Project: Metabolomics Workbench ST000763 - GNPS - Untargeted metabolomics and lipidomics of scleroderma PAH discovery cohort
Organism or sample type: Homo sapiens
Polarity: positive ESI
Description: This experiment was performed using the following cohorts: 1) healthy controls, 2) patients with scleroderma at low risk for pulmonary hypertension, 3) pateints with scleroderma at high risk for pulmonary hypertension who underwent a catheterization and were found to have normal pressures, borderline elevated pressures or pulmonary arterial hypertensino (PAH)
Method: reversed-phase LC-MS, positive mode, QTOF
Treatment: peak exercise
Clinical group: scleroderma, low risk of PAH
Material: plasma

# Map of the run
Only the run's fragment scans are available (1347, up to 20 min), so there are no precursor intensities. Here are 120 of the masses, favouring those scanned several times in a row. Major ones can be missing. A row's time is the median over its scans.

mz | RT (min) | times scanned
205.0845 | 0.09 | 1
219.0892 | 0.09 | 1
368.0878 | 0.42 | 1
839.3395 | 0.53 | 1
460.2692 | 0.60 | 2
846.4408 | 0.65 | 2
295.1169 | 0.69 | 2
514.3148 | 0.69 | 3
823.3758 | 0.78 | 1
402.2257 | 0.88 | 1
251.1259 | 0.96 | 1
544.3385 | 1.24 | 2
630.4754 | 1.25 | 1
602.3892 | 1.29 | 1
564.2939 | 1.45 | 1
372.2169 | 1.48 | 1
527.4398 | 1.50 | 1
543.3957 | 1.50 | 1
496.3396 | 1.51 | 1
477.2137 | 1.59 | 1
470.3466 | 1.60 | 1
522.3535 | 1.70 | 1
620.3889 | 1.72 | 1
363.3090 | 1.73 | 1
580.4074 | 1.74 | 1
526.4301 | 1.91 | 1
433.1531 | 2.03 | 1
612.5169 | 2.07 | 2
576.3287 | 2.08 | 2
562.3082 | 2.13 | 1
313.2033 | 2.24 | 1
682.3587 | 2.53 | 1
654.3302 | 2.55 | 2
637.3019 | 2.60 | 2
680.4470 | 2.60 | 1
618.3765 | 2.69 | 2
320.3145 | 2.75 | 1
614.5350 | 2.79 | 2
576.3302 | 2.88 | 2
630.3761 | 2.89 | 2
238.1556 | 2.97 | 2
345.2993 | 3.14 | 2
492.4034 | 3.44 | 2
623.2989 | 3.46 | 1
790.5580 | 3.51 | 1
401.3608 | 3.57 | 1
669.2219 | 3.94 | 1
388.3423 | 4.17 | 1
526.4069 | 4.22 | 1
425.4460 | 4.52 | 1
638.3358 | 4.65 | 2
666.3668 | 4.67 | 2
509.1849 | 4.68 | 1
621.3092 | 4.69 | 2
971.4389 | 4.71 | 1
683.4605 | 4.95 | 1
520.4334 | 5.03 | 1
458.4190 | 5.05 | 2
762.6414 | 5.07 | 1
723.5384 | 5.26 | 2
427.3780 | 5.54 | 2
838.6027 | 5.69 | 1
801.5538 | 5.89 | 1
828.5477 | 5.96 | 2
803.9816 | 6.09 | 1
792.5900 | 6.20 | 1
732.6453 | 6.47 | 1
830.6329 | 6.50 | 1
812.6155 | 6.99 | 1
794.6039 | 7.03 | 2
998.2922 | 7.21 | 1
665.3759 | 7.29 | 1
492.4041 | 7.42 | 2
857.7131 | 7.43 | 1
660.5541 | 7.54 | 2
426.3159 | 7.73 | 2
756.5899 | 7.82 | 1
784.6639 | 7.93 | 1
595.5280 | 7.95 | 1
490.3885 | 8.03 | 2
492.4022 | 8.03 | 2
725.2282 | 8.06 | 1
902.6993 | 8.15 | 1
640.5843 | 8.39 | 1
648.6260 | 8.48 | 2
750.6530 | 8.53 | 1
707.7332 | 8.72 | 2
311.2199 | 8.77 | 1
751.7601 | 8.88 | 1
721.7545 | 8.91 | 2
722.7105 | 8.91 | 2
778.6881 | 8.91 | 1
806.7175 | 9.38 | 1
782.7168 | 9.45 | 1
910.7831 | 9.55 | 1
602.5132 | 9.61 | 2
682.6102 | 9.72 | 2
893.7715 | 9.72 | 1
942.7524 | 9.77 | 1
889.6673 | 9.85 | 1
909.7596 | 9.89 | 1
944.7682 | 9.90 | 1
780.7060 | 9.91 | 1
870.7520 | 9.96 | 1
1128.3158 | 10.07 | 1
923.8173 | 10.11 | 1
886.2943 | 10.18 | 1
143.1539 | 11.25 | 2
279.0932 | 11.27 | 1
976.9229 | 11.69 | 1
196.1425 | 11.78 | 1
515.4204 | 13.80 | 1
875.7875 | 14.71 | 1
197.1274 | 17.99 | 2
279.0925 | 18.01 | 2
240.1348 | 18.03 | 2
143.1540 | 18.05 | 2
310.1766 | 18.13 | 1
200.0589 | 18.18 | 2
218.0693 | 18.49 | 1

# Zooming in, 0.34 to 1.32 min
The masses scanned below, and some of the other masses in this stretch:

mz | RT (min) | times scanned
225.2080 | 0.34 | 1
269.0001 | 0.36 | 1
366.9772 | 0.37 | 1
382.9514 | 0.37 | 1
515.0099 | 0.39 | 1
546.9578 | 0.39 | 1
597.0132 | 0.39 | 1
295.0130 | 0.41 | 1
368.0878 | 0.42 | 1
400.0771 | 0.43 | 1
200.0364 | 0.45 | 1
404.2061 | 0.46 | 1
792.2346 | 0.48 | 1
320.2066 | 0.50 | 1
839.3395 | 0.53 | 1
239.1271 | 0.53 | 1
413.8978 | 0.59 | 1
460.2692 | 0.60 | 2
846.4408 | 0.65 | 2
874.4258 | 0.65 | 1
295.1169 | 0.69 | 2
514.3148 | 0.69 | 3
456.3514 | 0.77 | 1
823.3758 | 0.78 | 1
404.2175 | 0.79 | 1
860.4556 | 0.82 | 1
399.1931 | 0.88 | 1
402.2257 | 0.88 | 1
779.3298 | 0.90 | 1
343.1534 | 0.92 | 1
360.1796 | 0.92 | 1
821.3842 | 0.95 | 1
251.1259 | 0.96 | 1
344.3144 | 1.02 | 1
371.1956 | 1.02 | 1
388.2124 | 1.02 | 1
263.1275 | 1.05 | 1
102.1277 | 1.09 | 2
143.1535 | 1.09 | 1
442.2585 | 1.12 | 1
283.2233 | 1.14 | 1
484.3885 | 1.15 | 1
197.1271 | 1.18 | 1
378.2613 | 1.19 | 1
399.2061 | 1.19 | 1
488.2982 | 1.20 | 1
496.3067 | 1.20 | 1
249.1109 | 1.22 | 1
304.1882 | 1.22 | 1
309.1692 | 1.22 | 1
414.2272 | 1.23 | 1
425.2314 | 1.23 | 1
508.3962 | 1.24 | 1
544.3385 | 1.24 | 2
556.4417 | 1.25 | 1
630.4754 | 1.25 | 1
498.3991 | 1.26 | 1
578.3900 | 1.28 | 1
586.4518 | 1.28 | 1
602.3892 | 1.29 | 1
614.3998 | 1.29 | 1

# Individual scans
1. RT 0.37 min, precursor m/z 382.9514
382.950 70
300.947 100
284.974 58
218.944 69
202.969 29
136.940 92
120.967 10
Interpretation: Likely inorganic or metal-containing ion.

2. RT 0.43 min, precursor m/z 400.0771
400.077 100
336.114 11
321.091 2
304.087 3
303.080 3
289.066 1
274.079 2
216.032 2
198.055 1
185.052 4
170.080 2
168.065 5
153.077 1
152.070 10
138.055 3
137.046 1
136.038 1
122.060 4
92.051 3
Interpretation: Ion formula C16H16F2N3O5S+; adduct and structure open. Class: Benzimidazoles.
Peaks: 400.077 precursor | 321.091 C15H14FN2O5+ | 274.079 C14H10F2N3O+ | 152.070 C8H10NO2+ | 138.055 C7H8NO2+ | 137.046 C4H9O5+ | 122.060 C7H8NO+ | 92.051 C3H7FNO+

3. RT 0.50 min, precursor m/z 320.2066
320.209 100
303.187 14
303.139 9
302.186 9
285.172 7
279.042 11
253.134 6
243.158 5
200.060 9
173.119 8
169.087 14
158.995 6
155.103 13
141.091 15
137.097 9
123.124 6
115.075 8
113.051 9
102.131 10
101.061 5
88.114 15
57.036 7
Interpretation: Precursor loses H2O + NH3 to 285.172. By mass alone: 173.119 C9H17O3+.

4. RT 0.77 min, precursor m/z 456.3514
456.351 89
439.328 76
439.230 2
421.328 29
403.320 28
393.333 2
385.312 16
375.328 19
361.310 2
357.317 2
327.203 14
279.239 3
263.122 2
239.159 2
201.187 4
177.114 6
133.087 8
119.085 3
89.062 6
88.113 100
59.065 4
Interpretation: Precursor loses NH3 to 439.328. By mass alone: 133.087 C6H13O3+, 88.113 C5H14N+.

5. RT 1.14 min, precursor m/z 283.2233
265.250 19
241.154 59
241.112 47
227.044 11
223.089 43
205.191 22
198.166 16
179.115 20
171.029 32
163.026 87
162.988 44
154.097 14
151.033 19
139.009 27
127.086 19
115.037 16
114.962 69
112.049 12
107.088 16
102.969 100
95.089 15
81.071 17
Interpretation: By mass alone: 154.097 C7H12N3O+, 81.071 C6H9+.

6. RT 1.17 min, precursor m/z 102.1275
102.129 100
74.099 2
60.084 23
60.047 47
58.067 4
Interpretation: Best ion formula, uncertain: C6H16N+.

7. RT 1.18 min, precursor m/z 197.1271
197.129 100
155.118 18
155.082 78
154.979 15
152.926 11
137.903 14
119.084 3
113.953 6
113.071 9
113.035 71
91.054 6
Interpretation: Best ion formula, uncertain: C10H17N2O2+. A better scan would help confirm this.
Peaks: 197.129 precursor | 155.118 C8H15N2O+ | 155.082 C7H11N2O2+ | 113.071 C5H9N2O+ | 113.035 C4H5N2O2+ | 91.054 C7H7+

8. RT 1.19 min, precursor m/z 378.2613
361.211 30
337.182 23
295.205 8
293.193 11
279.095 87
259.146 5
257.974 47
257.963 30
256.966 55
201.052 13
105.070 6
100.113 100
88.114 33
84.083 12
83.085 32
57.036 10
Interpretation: By mass alone: 105.070 C8H9+, 83.085 C6H11+.

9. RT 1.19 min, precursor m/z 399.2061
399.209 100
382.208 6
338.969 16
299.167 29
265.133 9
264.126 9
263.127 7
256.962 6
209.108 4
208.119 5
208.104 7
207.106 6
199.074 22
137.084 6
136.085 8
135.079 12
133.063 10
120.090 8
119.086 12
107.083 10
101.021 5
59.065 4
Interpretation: By mass alone: 119.086 C9H11+.

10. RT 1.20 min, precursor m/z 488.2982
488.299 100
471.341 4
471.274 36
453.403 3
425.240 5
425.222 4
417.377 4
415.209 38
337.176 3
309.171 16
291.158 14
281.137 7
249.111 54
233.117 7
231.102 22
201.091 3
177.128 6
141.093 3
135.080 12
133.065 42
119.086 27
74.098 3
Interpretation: Best ion formula, uncertain: C28H42NO6+.
Peaks: 488.299 precursor | 471.274 C28H39O6+ | 309.171 C17H25O5+ | 249.111 C14H17O4+ | 233.117 C14H17O3+ | 231.102 C14H15O3+ | 201.091 C13H13O2+ | 177.128 C12H17O+ | 135.080 C9H11O+ | 133.065 C9H9O+ | 119.086 C9H11+

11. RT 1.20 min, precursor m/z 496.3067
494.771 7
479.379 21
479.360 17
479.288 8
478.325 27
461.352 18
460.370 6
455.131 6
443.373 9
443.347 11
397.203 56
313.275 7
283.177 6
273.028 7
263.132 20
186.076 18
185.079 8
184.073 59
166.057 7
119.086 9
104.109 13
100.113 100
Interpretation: By mass alone: 119.086 C9H11+, 100.113 C6H14N+.

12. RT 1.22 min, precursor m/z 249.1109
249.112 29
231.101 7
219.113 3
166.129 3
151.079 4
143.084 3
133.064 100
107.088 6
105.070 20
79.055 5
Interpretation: Ion formula C14H17O4+; adduct and structure open. A better scan would help confirm this.

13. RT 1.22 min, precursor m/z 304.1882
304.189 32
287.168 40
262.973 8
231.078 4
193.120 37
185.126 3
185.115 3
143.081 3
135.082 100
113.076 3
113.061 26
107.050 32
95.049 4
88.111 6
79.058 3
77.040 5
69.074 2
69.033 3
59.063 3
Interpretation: Best ion formula, uncertain: C18H26NO3+.
Peaks: 304.189 precursor | 135.082 C9H11O+ | 113.061 C6H9O2+ | 107.050 C7H7O+
Structure candidates for C18H22O3 [M+NH4]+, most likely first: 4-[2-[4-(2-hydroxypropoxy)phenyl]propan-2-yl]phenol, CC(O)COc1ccc(C(C)(C)c2ccc(O)cc2)cc1: 0.18 | none of these: 0.82

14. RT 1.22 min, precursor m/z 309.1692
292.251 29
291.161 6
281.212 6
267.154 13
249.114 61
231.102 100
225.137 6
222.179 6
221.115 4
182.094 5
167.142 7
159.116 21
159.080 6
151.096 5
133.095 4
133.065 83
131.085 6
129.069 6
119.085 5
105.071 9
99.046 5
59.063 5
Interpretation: Best ion formula, uncertain: C17H25O5+.
Peaks: 291.161 C17H23O4+ | 249.114 C14H17O4+ | 231.102 C14H15O3+ | 159.080 C11H11O+ | 133.065 C9H9O+ | 119.085 C9H11+ | 105.071 C8H9+

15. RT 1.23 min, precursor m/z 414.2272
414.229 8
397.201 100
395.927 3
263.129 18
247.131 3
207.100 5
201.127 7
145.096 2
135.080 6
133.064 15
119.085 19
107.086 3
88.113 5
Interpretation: Likely formula C24H28O5 ([M+NH4]+, ion C24H32NO5+).
Peaks: 414.229 precursor | 397.201 C24H29O5+ | 263.129 C15H19O4+ | 201.127 C14H17O+ | 135.080 C9H11O+ | 133.064 C9H9O+ | 119.085 C9H11+

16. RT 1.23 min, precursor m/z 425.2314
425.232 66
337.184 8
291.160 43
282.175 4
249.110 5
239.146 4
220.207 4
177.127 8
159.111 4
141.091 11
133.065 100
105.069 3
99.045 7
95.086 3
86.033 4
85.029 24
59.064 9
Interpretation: By mass alone: 99.045 C5H7O2+, 85.029 C4H5O2+.

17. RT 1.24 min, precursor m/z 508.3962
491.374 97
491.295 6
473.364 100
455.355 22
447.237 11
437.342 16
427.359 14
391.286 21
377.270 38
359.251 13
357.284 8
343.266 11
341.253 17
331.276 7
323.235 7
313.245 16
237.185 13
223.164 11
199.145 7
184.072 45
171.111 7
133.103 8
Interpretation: Precursor loses NH3 to 491.374.

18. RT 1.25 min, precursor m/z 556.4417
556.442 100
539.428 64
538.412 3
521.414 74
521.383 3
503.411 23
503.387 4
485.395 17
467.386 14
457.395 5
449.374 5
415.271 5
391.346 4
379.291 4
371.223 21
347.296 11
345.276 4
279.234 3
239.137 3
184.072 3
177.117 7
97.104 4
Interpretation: Best ion formula, uncertain: C28H62NO9+. A better scan would help confirm this.

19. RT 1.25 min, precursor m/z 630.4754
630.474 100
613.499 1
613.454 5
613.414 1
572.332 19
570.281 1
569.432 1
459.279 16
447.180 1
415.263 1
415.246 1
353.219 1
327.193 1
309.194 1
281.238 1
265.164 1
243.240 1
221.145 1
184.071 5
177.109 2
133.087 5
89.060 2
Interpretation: Precursor loses NH3 to 613.454. By mass alone: 133.087 C6H13O3+, 89.060 C4H9O2+. Often a marker: 133.087 (polyethylene glycol unit); isomers are possible.

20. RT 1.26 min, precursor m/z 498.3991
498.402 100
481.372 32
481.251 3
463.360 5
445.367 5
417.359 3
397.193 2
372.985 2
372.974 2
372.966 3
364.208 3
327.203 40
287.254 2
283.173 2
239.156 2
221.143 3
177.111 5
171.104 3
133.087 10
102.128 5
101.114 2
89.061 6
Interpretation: Best ion formula, uncertain: C25H56NO8+. Class: Organooxygen compounds. A better scan would help confirm this.
Peaks: 498.402 precursor | 481.372 C25H53O8+ | 417.359 C24H49O5+ | 327.203 C14H31O8+ | 133.087 C6H13O3+
Structure candidates for C25H52O8 [M+NH4]+, most likely first: CCCCCCCCCC(C)OCCOCCOCCOCCOCCOCCOCCO (in silico): 0.08 | CCCCCCCCCCCOCCOCCOCCOCCOCCOCCOCCO: 0.07 | none of these: 0.85

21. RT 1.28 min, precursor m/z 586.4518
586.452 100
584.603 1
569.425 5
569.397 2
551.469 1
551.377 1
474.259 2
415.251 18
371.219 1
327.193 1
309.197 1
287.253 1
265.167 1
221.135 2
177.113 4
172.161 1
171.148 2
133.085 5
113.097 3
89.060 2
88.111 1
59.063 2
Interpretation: By mass alone: 113.097 C7H13O+, 89.060 C4H9O2+.

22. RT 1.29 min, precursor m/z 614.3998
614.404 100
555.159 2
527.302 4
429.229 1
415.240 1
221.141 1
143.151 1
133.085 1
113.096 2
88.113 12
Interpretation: By mass alone: 88.113 C5H14N+. Candidate ion formulas, none certain: C29H61NO10P+, score 0.17.

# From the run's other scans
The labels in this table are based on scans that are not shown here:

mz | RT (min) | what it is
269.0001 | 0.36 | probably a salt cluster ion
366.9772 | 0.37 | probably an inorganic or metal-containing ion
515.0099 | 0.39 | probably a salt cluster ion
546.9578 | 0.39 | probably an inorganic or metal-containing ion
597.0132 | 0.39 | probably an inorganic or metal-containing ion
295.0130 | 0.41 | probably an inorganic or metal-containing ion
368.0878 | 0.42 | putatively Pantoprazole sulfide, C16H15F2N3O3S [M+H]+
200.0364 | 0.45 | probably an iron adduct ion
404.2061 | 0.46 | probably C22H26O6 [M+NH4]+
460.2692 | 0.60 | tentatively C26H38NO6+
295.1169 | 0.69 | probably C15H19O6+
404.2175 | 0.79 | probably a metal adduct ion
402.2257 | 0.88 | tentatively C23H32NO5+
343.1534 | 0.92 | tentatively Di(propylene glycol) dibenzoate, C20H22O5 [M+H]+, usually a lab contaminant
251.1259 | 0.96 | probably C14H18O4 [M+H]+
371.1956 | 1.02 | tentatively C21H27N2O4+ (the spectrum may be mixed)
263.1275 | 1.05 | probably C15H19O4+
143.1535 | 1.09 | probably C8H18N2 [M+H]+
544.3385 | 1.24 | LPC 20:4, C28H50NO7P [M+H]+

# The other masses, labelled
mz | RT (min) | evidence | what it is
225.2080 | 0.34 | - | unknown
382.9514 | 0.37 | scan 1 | probably an inorganic or metal-containing ion
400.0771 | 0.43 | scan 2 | C16H16F2N3O5S+
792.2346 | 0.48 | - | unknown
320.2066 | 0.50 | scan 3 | unknown
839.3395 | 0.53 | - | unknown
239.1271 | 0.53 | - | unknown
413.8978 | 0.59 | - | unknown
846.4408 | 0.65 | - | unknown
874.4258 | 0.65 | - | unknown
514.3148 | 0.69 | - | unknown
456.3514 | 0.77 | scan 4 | unknown
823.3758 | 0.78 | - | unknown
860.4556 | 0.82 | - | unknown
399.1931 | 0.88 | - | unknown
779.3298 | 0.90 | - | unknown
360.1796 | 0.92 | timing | probably [M+NH4]+ of the molecule that gives 343.1534 (tentatively Di(propylene glycol) dibenzoate), usually a lab contaminant
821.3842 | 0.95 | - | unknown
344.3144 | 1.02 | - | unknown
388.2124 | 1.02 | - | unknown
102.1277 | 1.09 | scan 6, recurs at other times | tentatively C6H16N+ (perhaps background, or a peak's tail)
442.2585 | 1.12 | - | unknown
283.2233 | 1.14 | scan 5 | unknown
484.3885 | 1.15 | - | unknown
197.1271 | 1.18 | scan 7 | tentatively C10H17N2O2+
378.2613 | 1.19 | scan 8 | unknown
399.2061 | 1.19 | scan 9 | unknown
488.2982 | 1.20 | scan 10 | tentatively C28H42NO6+
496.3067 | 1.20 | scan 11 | unknown
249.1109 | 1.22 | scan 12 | probably C14H17O4+
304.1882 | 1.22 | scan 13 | tentatively C18H26NO3+
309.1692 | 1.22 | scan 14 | tentatively C17H25O5+
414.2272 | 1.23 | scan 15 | probably C24H28O5 [M+NH4]+
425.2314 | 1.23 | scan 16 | unknown
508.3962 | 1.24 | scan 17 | unknown
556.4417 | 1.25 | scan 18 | tentatively C28H62NO9+, in a PEG-type series, so probably a contaminant
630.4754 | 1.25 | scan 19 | unknown
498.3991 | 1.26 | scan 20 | tentatively C25H56NO8+
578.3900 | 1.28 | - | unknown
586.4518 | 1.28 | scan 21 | unknown
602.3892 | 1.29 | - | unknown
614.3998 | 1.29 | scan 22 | unknown

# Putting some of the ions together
- At 0.92 min, 2 masses probably come from one molecule, tentatively Di(propylene glycol) dibenzoate (C20H22O5), usually a lab contaminant: 343.1534 [M+H]+ and 360.1796 [M+NH4]+.